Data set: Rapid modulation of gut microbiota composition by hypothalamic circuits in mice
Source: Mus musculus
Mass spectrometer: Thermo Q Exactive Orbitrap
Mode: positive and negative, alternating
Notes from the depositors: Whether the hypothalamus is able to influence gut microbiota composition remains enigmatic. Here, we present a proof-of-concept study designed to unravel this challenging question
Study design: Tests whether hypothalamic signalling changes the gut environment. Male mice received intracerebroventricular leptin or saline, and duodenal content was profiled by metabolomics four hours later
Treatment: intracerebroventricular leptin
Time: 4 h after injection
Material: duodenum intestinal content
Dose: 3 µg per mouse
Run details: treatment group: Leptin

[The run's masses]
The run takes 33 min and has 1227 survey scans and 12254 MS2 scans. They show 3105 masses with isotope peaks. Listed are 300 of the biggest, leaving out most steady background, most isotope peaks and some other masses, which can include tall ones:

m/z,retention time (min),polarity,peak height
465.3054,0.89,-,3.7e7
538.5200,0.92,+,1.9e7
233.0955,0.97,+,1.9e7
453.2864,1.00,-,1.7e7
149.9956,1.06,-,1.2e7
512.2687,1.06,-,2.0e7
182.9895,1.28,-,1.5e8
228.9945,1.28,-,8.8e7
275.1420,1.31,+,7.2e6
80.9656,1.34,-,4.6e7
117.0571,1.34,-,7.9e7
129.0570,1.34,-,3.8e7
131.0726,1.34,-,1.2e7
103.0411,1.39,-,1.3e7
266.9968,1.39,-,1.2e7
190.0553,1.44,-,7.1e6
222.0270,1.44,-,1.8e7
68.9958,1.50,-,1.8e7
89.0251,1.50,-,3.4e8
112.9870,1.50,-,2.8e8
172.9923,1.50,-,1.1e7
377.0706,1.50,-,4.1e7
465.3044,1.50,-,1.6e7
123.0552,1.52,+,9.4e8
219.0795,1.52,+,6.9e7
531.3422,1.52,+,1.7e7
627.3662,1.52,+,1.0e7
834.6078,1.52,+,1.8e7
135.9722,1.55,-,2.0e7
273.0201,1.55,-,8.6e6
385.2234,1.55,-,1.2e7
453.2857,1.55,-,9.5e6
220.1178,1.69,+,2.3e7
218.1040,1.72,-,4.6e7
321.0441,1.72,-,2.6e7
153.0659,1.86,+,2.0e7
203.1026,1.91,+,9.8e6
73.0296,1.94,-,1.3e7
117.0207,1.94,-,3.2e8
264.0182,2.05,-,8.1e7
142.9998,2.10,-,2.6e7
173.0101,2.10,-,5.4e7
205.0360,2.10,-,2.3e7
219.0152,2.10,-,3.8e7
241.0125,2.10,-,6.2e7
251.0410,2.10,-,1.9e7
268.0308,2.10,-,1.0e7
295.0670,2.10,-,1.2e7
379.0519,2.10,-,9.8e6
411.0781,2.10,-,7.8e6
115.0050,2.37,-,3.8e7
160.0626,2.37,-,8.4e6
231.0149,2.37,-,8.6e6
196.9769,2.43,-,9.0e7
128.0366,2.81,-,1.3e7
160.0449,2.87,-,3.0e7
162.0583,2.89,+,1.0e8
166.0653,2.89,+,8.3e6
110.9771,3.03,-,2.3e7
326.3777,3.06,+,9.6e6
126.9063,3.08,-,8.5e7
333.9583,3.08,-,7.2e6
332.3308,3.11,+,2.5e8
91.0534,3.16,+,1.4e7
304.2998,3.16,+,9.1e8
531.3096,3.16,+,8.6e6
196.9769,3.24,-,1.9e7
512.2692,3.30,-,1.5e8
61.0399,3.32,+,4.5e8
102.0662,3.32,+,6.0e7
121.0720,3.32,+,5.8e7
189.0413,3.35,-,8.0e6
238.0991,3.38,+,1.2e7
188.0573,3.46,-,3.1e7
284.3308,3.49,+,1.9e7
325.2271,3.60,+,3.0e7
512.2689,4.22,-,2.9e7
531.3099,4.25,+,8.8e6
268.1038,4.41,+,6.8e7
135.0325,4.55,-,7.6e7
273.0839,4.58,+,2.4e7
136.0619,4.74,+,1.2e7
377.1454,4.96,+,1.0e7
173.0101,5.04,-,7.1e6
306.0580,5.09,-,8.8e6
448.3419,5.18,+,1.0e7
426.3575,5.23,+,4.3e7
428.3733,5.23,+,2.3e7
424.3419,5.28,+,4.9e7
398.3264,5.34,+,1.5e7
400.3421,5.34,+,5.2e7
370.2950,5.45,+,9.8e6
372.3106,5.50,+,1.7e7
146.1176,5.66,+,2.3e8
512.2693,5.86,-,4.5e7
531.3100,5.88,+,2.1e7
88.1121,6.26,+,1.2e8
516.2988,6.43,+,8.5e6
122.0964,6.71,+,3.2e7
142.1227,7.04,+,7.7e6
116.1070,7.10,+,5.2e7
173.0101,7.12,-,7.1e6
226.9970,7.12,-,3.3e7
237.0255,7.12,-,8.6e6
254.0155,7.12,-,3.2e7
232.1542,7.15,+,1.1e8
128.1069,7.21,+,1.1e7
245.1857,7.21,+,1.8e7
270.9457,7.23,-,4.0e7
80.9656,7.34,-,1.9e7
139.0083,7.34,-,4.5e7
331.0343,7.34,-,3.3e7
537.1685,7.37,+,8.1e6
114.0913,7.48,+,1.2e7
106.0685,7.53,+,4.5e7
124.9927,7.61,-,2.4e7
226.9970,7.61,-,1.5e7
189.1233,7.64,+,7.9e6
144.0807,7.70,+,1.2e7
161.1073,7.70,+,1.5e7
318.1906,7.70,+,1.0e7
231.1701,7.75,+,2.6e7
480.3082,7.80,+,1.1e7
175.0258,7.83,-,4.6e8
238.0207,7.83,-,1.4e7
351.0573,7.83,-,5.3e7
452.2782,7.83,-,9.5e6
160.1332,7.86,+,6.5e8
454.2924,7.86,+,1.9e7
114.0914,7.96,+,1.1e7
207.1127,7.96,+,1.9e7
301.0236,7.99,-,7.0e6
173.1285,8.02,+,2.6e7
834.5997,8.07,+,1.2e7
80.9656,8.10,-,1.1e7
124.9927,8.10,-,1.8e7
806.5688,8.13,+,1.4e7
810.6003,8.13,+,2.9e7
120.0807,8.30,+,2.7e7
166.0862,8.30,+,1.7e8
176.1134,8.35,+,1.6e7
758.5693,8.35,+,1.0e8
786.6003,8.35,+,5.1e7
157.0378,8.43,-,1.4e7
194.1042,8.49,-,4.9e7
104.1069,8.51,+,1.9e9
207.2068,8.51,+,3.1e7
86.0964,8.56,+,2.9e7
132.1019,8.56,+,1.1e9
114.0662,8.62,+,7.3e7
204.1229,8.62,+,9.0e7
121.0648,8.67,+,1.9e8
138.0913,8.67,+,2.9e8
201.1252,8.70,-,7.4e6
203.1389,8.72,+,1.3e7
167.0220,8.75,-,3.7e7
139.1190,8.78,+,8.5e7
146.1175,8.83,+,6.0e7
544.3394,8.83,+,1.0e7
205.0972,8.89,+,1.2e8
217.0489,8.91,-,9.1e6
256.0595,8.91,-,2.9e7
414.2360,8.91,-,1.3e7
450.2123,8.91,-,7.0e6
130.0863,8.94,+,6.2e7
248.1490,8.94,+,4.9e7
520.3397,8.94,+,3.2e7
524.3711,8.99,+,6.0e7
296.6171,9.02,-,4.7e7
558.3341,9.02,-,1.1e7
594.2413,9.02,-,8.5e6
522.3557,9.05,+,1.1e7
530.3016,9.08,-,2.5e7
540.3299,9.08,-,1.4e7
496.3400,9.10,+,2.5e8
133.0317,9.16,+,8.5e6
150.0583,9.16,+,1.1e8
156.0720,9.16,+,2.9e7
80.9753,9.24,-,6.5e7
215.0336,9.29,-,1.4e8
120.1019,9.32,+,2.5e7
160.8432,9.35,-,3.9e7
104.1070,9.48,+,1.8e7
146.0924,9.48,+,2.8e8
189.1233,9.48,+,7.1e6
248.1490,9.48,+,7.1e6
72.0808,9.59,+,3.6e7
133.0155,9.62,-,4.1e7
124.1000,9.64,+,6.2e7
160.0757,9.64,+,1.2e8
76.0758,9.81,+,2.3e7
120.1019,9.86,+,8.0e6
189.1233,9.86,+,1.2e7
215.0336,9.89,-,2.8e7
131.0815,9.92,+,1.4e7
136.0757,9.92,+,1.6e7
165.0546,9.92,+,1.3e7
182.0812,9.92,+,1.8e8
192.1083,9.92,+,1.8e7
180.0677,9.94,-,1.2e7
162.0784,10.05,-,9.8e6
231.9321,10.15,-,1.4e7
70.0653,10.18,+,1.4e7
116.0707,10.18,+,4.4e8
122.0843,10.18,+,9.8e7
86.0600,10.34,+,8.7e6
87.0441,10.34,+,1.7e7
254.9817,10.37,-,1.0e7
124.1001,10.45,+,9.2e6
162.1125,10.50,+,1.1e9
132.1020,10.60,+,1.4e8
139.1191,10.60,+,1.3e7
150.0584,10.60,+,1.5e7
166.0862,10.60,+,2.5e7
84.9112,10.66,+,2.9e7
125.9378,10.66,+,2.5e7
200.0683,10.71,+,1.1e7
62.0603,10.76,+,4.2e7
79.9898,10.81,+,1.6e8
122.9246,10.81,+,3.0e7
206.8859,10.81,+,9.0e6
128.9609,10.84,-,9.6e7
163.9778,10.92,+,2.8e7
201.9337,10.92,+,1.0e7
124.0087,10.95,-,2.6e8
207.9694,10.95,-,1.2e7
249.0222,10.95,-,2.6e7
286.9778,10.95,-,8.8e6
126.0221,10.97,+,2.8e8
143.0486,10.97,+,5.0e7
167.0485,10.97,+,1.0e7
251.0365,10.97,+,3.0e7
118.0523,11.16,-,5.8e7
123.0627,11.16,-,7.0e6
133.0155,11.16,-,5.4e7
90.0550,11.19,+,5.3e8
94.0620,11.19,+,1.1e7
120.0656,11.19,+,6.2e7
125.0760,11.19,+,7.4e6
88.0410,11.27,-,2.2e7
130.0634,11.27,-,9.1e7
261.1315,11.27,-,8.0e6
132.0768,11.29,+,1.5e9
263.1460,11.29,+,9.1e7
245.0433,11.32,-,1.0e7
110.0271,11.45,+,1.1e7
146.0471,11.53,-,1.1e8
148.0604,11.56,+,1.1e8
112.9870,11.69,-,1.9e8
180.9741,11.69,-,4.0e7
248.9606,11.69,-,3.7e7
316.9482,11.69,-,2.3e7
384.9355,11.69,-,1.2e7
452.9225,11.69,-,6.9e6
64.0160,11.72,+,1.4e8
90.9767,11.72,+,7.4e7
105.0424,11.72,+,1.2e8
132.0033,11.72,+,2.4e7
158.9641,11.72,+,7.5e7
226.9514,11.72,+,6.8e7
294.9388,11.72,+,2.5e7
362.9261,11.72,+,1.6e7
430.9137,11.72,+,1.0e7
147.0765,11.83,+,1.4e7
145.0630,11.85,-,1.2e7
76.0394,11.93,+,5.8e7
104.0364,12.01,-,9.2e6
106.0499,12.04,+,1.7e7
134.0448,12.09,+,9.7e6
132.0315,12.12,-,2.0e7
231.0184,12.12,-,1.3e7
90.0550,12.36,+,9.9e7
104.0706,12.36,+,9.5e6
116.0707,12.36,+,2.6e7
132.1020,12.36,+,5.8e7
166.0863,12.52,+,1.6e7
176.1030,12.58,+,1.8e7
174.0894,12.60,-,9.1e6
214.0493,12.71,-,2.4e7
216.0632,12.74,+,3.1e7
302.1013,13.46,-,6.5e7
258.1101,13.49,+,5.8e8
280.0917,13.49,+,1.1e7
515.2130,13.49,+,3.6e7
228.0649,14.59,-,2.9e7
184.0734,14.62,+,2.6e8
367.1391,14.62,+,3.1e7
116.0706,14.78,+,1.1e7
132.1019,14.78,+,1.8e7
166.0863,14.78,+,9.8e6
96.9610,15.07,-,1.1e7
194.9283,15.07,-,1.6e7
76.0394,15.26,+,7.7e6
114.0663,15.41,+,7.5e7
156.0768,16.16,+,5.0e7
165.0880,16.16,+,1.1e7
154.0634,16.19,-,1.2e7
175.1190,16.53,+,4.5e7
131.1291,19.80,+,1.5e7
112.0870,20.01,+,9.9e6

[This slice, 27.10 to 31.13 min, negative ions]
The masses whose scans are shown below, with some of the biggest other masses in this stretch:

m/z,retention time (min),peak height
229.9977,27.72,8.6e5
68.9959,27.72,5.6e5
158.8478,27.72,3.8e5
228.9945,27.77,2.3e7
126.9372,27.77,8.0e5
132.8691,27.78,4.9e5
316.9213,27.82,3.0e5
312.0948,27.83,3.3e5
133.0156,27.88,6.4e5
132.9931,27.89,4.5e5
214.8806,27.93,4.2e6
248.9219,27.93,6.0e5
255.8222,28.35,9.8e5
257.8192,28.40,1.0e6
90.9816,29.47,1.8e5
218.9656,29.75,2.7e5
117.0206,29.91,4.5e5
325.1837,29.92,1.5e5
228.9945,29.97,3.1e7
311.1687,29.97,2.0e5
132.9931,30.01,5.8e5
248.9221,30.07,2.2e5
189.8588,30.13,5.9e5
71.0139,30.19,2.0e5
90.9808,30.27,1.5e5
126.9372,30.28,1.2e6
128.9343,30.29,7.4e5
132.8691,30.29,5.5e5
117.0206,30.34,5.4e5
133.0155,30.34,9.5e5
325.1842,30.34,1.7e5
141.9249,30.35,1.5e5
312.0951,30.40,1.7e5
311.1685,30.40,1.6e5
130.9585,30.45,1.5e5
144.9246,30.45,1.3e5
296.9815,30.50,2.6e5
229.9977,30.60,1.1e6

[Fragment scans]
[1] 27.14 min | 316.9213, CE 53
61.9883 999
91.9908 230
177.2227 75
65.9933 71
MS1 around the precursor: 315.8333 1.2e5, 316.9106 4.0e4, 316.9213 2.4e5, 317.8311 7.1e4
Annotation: Best ion formula, uncertain: C7H8ClO6P2S-. This scan alone may not settle the call. Some main peaks are unassigned, so the spectrum may be mixed.

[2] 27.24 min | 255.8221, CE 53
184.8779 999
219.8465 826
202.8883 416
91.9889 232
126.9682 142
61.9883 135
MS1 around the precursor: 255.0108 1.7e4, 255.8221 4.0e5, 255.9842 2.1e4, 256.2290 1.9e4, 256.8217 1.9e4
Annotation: Reads as inorganic or metal-containing ion. Estimated probability 0.80.

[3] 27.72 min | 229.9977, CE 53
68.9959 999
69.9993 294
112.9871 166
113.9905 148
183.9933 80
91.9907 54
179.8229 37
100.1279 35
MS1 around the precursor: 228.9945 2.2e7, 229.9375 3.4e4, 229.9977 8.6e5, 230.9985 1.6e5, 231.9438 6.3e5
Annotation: Best ion formula, uncertain: C4H3F6O4-. The selected precursor is its M+1 isotope peak. Estimated probability 0.80.

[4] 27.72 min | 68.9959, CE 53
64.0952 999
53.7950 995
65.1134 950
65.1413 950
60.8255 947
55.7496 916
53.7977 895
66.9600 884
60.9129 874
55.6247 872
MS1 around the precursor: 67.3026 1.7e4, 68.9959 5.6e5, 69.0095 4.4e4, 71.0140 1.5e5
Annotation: Reads as inorganic or metal-containing ion. Estimated probability 0.65.

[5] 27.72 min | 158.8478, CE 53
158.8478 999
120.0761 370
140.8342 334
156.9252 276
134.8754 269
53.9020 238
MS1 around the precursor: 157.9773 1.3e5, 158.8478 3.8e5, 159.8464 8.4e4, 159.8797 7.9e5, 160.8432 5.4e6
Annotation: Reads as inorganic or metal-containing ion. Estimated probability 0.65.

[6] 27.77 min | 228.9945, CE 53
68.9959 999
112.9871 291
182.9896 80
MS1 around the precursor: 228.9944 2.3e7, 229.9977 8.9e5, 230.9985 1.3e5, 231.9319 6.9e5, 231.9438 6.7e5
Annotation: Best ion formula, uncertain: C4H3F6O4-. Estimated probability 0.84.
Annotated peaks: m/z 182.9896 C3HF6O2- loss of CH2O2 | m/z 68.9959 CF3-

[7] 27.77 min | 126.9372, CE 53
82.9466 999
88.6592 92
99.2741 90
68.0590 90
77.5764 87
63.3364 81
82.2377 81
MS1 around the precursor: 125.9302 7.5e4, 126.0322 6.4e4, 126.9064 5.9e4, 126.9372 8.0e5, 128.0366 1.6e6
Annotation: Reads as inorganic or metal-containing ion. This scan alone may not settle the call. Estimated probability 0.78.

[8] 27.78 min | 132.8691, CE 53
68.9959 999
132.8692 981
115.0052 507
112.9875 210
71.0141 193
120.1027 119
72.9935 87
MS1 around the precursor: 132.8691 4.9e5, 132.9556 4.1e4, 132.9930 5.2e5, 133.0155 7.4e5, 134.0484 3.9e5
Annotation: No confident match or formula. The spectrum may be mixed.

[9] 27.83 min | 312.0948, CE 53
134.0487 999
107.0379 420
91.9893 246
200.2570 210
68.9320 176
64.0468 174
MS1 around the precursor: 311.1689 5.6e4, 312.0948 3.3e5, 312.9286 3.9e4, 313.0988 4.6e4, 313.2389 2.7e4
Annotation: The ion is C11H14N5O6-. This scan alone may not settle the call. Estimated probability 0.97.
Annotated peaks: m/z 134.0487 C7H6N2O-• | m/z 107.0379 C6H5NO-•

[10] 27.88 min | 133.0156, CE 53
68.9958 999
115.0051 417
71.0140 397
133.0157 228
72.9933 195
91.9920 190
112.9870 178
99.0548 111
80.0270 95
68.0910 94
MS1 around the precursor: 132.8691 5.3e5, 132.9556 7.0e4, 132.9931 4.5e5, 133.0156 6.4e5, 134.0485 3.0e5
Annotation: Best ion formula, uncertain: C5HN4O-. This scan alone may not settle the call. Some main peaks are unassigned, so the spectrum may be mixed. The spectrum may be mixed.

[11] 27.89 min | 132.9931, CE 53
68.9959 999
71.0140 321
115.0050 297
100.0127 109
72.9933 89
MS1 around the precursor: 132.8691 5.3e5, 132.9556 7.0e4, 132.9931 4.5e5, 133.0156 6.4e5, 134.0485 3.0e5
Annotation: Small ions: 71.0140 C3H3O2-. The spectrum may be mixed.

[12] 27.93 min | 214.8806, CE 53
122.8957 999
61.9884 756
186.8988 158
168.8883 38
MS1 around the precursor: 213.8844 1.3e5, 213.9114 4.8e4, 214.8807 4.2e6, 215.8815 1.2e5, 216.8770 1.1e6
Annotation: Reads as inorganic or metal-containing ion. Estimated probability 0.80.

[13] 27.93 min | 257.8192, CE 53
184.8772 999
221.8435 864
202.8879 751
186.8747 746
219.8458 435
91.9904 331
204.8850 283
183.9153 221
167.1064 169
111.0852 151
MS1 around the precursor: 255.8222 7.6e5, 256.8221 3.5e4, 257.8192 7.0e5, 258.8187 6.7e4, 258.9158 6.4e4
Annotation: Reads as inorganic or metal-containing ion. Estimated probability 0.80.

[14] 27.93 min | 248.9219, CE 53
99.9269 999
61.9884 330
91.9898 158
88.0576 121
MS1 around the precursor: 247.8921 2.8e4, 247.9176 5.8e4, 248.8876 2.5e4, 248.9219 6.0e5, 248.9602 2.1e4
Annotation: Reads as inorganic or metal-containing ion. This scan alone may not settle the call. Estimated probability 0.78.

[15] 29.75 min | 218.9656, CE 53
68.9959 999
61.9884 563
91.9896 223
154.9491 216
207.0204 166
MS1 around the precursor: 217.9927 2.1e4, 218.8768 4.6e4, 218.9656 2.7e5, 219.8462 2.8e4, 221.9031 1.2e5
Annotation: Best ion formula, uncertain: C3H2ClF6O2-. This scan alone may not settle the call. Some main peaks are unassigned, so the spectrum may be mixed.

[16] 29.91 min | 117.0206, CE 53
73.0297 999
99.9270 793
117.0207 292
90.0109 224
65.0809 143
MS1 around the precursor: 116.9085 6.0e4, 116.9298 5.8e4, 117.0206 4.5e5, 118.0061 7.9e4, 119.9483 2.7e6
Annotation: Reads as inorganic or metal-containing ion. This scan alone may not settle the call. Estimated probability 0.78.

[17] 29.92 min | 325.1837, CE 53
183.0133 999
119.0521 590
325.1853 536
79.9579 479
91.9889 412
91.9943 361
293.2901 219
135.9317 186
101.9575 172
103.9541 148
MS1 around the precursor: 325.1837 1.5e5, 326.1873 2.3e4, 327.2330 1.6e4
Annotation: C18H29O3S-; most likely C18H30O3S as [M-H]-. No structure assigned. Estimated probability 0.92. Likely class: Benzene and substituted derivatives. This scan alone may not settle the call.
Annotated peaks: m/z 325.1853 precursor | m/z 183.0133 C8H7O3S-
Possible structures for C18H30O3S [M-H]- (probability): 0.12 4-dodecan-3-ylbenzenesulfonic acid, CCCCCCCCCC(CC)c1ccc(S(=O)(=O)O)cc1 | 0.05 2-dodecan-3-ylbenzenesulfonic acid, CCCCCCCCCC(CC)c1ccccc1S(=O)(=O)O | 0.04 4-dodecan-2-ylbenzenesulfonic acid, CCCCCCCCCCC(C)c1ccc(S(=O)(=O)O)cc1 | 0.79 other

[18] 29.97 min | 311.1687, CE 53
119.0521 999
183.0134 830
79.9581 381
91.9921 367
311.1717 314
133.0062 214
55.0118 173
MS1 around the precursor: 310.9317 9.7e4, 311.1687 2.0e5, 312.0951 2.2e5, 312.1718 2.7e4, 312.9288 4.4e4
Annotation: The ion is C17H27O3S-. This scan alone may not settle the call. Some main peaks are unassigned, so the spectrum may be mixed.

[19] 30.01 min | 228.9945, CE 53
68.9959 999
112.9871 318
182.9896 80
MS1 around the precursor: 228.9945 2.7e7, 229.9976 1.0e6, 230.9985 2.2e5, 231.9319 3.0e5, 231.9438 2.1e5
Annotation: Best ion formula, uncertain: C4H3F6O4-. Estimated probability 0.84.
Annotated peaks: m/z 182.9896 C3HF6O2- loss of CH2O2 | m/z 68.9959 CF3-

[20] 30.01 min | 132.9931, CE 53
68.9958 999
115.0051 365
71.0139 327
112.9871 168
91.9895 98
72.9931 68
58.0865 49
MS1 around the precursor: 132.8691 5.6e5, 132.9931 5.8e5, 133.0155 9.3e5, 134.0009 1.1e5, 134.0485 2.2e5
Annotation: Small ions: 71.0139 C3H3O2-. The spectrum may be mixed.

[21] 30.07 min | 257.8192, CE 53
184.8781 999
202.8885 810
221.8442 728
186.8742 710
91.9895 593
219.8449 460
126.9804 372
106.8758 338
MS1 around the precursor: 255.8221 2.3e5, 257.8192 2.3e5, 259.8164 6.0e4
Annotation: Reads as inorganic or metal-containing ion. Estimated probability 0.80.

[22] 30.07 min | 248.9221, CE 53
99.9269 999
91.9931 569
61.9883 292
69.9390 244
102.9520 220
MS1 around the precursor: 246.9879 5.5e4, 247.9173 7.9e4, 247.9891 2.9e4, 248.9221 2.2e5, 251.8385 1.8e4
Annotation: Reads as inorganic or metal-containing ion. Estimated probability 0.65.

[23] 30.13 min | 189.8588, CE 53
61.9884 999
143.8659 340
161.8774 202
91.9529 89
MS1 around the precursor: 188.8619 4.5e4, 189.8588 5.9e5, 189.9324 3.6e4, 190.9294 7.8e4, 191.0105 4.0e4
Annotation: Reads as inorganic or metal-containing ion. This scan alone may not settle the call. Estimated probability 0.78.

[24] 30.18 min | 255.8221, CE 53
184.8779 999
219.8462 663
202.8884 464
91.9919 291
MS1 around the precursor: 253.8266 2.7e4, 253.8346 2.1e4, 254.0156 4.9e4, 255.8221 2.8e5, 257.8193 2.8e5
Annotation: Reads as inorganic or metal-containing ion. Estimated probability 0.80.

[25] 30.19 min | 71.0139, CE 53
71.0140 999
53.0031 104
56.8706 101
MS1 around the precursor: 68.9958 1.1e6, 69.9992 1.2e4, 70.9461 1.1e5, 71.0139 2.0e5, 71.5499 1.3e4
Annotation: C3H3O2-; most likely C3H4O2 as [M-H]-. No structure assigned. This scan alone may not settle the call. Estimated probability 0.90.
Annotated peaks: m/z 71.0140 precursor | m/z 53.0031 C3HO- loss of H2O
Possible structures for C3H4O2 [M-H]- (probability): 0.27 Acrylic acid, C=CC(=O)O | 0.13 Malondialdehyde, O=CCC=O | 0.03 2-hydroxycyclopropan-1-one, O=C1CC1O | 0.57 other

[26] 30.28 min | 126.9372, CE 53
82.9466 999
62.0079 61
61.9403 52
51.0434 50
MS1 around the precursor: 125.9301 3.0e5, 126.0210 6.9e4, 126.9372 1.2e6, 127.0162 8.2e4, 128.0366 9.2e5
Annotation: Reads as inorganic or metal-containing ion. Estimated probability 0.65.

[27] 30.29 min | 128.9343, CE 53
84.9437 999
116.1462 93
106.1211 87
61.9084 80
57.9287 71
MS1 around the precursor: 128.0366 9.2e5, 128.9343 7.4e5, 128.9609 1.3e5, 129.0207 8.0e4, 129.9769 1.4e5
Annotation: Reads as inorganic or metal-containing ion. Estimated probability 0.65.

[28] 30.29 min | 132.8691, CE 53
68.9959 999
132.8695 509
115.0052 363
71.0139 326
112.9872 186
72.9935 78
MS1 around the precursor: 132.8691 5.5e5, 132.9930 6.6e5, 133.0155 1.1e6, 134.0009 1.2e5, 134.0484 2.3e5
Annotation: Unassigned. The spectrum may be mixed.

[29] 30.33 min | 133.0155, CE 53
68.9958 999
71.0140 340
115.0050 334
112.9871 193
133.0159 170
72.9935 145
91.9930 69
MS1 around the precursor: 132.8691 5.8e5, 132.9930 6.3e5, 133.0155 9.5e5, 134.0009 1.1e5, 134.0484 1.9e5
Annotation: Best ion formula, uncertain: C5HN4O-. This scan alone may not settle the call. The spectrum may be mixed.

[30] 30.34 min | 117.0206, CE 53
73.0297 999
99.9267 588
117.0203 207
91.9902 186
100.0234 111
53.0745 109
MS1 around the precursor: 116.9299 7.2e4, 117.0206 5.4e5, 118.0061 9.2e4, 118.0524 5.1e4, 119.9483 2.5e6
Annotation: Precursor loses CO2 to 73.0297. Small ions: 73.0297 C3H5O2-.

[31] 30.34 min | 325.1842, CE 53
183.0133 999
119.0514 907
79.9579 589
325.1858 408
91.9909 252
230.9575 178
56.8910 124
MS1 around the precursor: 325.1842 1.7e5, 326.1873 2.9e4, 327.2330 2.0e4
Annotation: C18H29O3S-; most likely C18H30O3S as [M-H]-. No structure assigned. Estimated probability 0.92. Likely class: Benzene and substituted derivatives. This scan alone may not settle the call.
Annotated peaks: m/z 325.1858 precursor | m/z 183.0133 C8H7O3S- | m/z 119.0514 C8H7O-
Possible structures for C18H30O3S [M-H]- (probability): 0.12 4-dodecan-3-ylbenzenesulfonic acid, CCCCCCCCCC(CC)c1ccc(S(=O)(=O)O)cc1 | 0.05 2-dodecan-3-ylbenzenesulfonic acid, CCCCCCCCCC(CC)c1ccccc1S(=O)(=O)O | 0.04 4-dodecan-2-ylbenzenesulfonic acid, CCCCCCCCCCC(C)c1ccc(S(=O)(=O)O)cc1 | 0.79 other

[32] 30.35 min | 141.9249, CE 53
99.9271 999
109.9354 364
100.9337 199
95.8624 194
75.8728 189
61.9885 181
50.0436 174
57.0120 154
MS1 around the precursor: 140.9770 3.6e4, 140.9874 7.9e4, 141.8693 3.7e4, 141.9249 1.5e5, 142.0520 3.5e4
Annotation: Reads as inorganic or metal-containing ion. Estimated probability 0.65.

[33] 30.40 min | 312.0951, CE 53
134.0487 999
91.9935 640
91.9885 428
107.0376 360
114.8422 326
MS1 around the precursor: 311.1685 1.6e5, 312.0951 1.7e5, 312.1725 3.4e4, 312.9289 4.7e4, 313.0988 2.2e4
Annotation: Best ion formula, uncertain: C11H14N5O6-. Some main peaks are unassigned, so the spectrum may be mixed.

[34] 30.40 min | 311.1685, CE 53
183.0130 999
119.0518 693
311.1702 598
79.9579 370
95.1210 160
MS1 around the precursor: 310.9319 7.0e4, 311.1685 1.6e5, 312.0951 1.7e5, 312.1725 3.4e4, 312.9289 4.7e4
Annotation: C17H27O3S-; most likely C17H28O3S as [M-H]-. No structure assigned. Estimated probability 0.94. Likely class: Benzene and substituted derivatives.
Annotated peaks: m/z 311.1702 precursor | m/z 183.0130 C8H7O3S-
Possible structures for C17H28O3S [M-H]- (probability): 0.25 4-undecan-3-ylbenzenesulfonic acid, CCCCCCCCC(CC)c1ccc(S(=O)(=O)O)cc1 | 0.08 C11-LAS, CCCCCCC(CCCC)c1ccc(S(=O)(=O)O)cc1 | 0.06 4-undecan-2-ylbenzenesulfonic acid, CCCCCCCCCC(C)c1ccc(S(=O)(=O)O)cc1 | 0.06 4-undecan-6-ylbenzenesulfonic acid, CCCCCC(CCCCC)c1ccc(S(=O)(=O)O)cc1 | 0.03 4-undecan-4-ylbenzenesulfonic acid, CCCCCCCC(CCC)c1ccc(S(=O)(=O)O)cc1 (in silico) | 0.52 other

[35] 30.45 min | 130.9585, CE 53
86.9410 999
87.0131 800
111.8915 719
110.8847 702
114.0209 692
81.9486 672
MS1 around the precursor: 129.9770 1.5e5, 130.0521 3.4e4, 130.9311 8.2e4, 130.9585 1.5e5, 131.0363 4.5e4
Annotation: Reads as inorganic or metal-containing ion. Estimated probability 0.65. The spectrum may be mixed.

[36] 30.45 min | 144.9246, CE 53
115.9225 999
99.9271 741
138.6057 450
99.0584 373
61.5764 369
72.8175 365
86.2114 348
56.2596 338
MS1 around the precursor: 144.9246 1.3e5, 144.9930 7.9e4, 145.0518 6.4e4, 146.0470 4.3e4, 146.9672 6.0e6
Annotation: Reads as inorganic or metal-containing ion. This scan alone may not settle the call. Estimated probability 0.78. The spectrum may be mixed.

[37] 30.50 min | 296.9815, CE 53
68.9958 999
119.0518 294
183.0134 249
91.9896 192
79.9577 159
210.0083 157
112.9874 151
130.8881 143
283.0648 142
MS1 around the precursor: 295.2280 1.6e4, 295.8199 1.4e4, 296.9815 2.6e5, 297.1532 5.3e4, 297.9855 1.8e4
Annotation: The ion is C5H4F6NaO6-. This ion alone may not settle the call.

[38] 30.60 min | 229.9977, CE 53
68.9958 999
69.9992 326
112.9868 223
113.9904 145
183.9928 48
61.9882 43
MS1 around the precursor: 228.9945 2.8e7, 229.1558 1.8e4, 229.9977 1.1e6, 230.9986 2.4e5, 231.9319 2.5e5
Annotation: Best ion formula, uncertain: C4H3F6O4-. The selected precursor is its M+1 isotope peak. Estimated probability 0.81.

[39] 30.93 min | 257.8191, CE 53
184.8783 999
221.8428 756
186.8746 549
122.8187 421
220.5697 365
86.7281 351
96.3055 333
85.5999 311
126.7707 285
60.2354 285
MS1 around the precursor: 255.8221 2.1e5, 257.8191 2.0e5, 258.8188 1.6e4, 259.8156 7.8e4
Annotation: Reads as inorganic or metal-containing ion. This scan alone may not settle the call. Estimated probability 0.78.

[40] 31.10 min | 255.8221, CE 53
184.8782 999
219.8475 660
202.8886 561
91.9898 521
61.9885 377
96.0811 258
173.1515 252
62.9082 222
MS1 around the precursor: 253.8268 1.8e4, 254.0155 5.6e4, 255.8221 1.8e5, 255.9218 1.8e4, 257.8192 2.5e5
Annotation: Reads as inorganic or metal-containing ion. Estimated probability 0.80.

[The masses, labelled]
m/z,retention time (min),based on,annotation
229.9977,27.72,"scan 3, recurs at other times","perhaps an isotope peak of C4H3F6O4- (perhaps background, or a peak's tail)"
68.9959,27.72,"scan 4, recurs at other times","probably an inorganic or metal-containing ion (perhaps background, or a peak's tail)"
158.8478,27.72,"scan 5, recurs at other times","probably an inorganic or metal-containing ion (perhaps background, or a peak's tail)"
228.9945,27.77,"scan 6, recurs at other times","tentatively C4H3F6O4- (perhaps background, or a peak's tail)"
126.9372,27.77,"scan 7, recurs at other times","probably an inorganic or metal-containing ion (perhaps background, or a peak's tail)"
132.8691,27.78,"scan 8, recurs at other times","not assigned (perhaps background, or a peak's tail)"
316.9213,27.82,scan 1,tentatively C7H8ClO6P2S- (the spectrum may be mixed)
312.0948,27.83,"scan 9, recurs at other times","probably C11H14N5O6- (perhaps background, or a peak's tail)"
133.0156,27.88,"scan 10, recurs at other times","tentatively C5HN4O- (the spectrum may be mixed) (perhaps background, or a peak's tail)"
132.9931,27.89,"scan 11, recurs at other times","not assigned (perhaps background, or a peak's tail)"
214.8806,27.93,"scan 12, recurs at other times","probably an inorganic or metal-containing ion (perhaps background, or a peak's tail)"
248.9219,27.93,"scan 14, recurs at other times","probably an inorganic or metal-containing ion (perhaps background, or a peak's tail)"
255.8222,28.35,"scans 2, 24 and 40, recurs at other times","probably an inorganic or metal-containing ion (perhaps background, or a peak's tail)"
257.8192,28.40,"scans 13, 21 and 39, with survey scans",probably an isotope peak of 255.8222
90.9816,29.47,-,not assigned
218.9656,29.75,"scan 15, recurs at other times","tentatively C3H2ClF6O2- (the spectrum may be mixed) (perhaps background, or a peak's tail)"
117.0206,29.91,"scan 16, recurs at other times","probably an inorganic or metal-containing ion (perhaps background, or a peak's tail)"
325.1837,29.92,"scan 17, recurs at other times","probably C18H30O3S [M-H]- (perhaps background, or a peak's tail)"
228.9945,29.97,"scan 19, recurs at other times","tentatively C4H3F6O4- (perhaps background, or a peak's tail)"
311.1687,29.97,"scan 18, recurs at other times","probably C17H27O3S- (the spectrum may be mixed) (perhaps background, or a peak's tail)"
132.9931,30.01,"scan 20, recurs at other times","not assigned (perhaps background, or a peak's tail)"
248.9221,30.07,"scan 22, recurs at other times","probably an inorganic or metal-containing ion (perhaps background, or a peak's tail)"
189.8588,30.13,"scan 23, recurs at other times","probably an inorganic or metal-containing ion (perhaps background, or a peak's tail)"
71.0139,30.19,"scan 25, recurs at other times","probably C3H4O2 [M-H]- (perhaps background, or a peak's tail)"
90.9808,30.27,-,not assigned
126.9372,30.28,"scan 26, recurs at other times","probably an inorganic or metal-containing ion (perhaps background, or a peak's tail)"
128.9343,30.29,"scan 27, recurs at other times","probably an inorganic or metal-containing ion (perhaps background, or a peak's tail)"
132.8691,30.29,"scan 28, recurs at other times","not assigned (perhaps background, or a peak's tail)"
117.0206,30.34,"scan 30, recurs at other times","not assigned (perhaps background, or a peak's tail)"
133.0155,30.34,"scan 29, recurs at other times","tentatively C5HN4O- (the spectrum may be mixed) (perhaps background, or a peak's tail)"
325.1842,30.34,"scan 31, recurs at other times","probably C18H30O3S [M-H]- (perhaps background, or a peak's tail)"
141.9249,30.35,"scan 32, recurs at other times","probably an inorganic or metal-containing ion (perhaps background, or a peak's tail)"
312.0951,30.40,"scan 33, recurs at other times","tentatively C11H14N5O6- (the spectrum may be mixed) (perhaps background, or a peak's tail)"
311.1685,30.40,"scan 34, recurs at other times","probably C17H28O3S [M-H]- (perhaps background, or a peak's tail)"
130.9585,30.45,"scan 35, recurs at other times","probably an inorganic or metal-containing ion (perhaps background, or a peak's tail)"
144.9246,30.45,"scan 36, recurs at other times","probably an inorganic or metal-containing ion (perhaps background, or a peak's tail)"
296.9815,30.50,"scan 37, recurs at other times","probably C5H4F6NaO6- (perhaps background, or a peak's tail)"
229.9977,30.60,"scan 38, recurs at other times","perhaps an isotope peak of C4H3F6O4- (perhaps background, or a peak's tail)"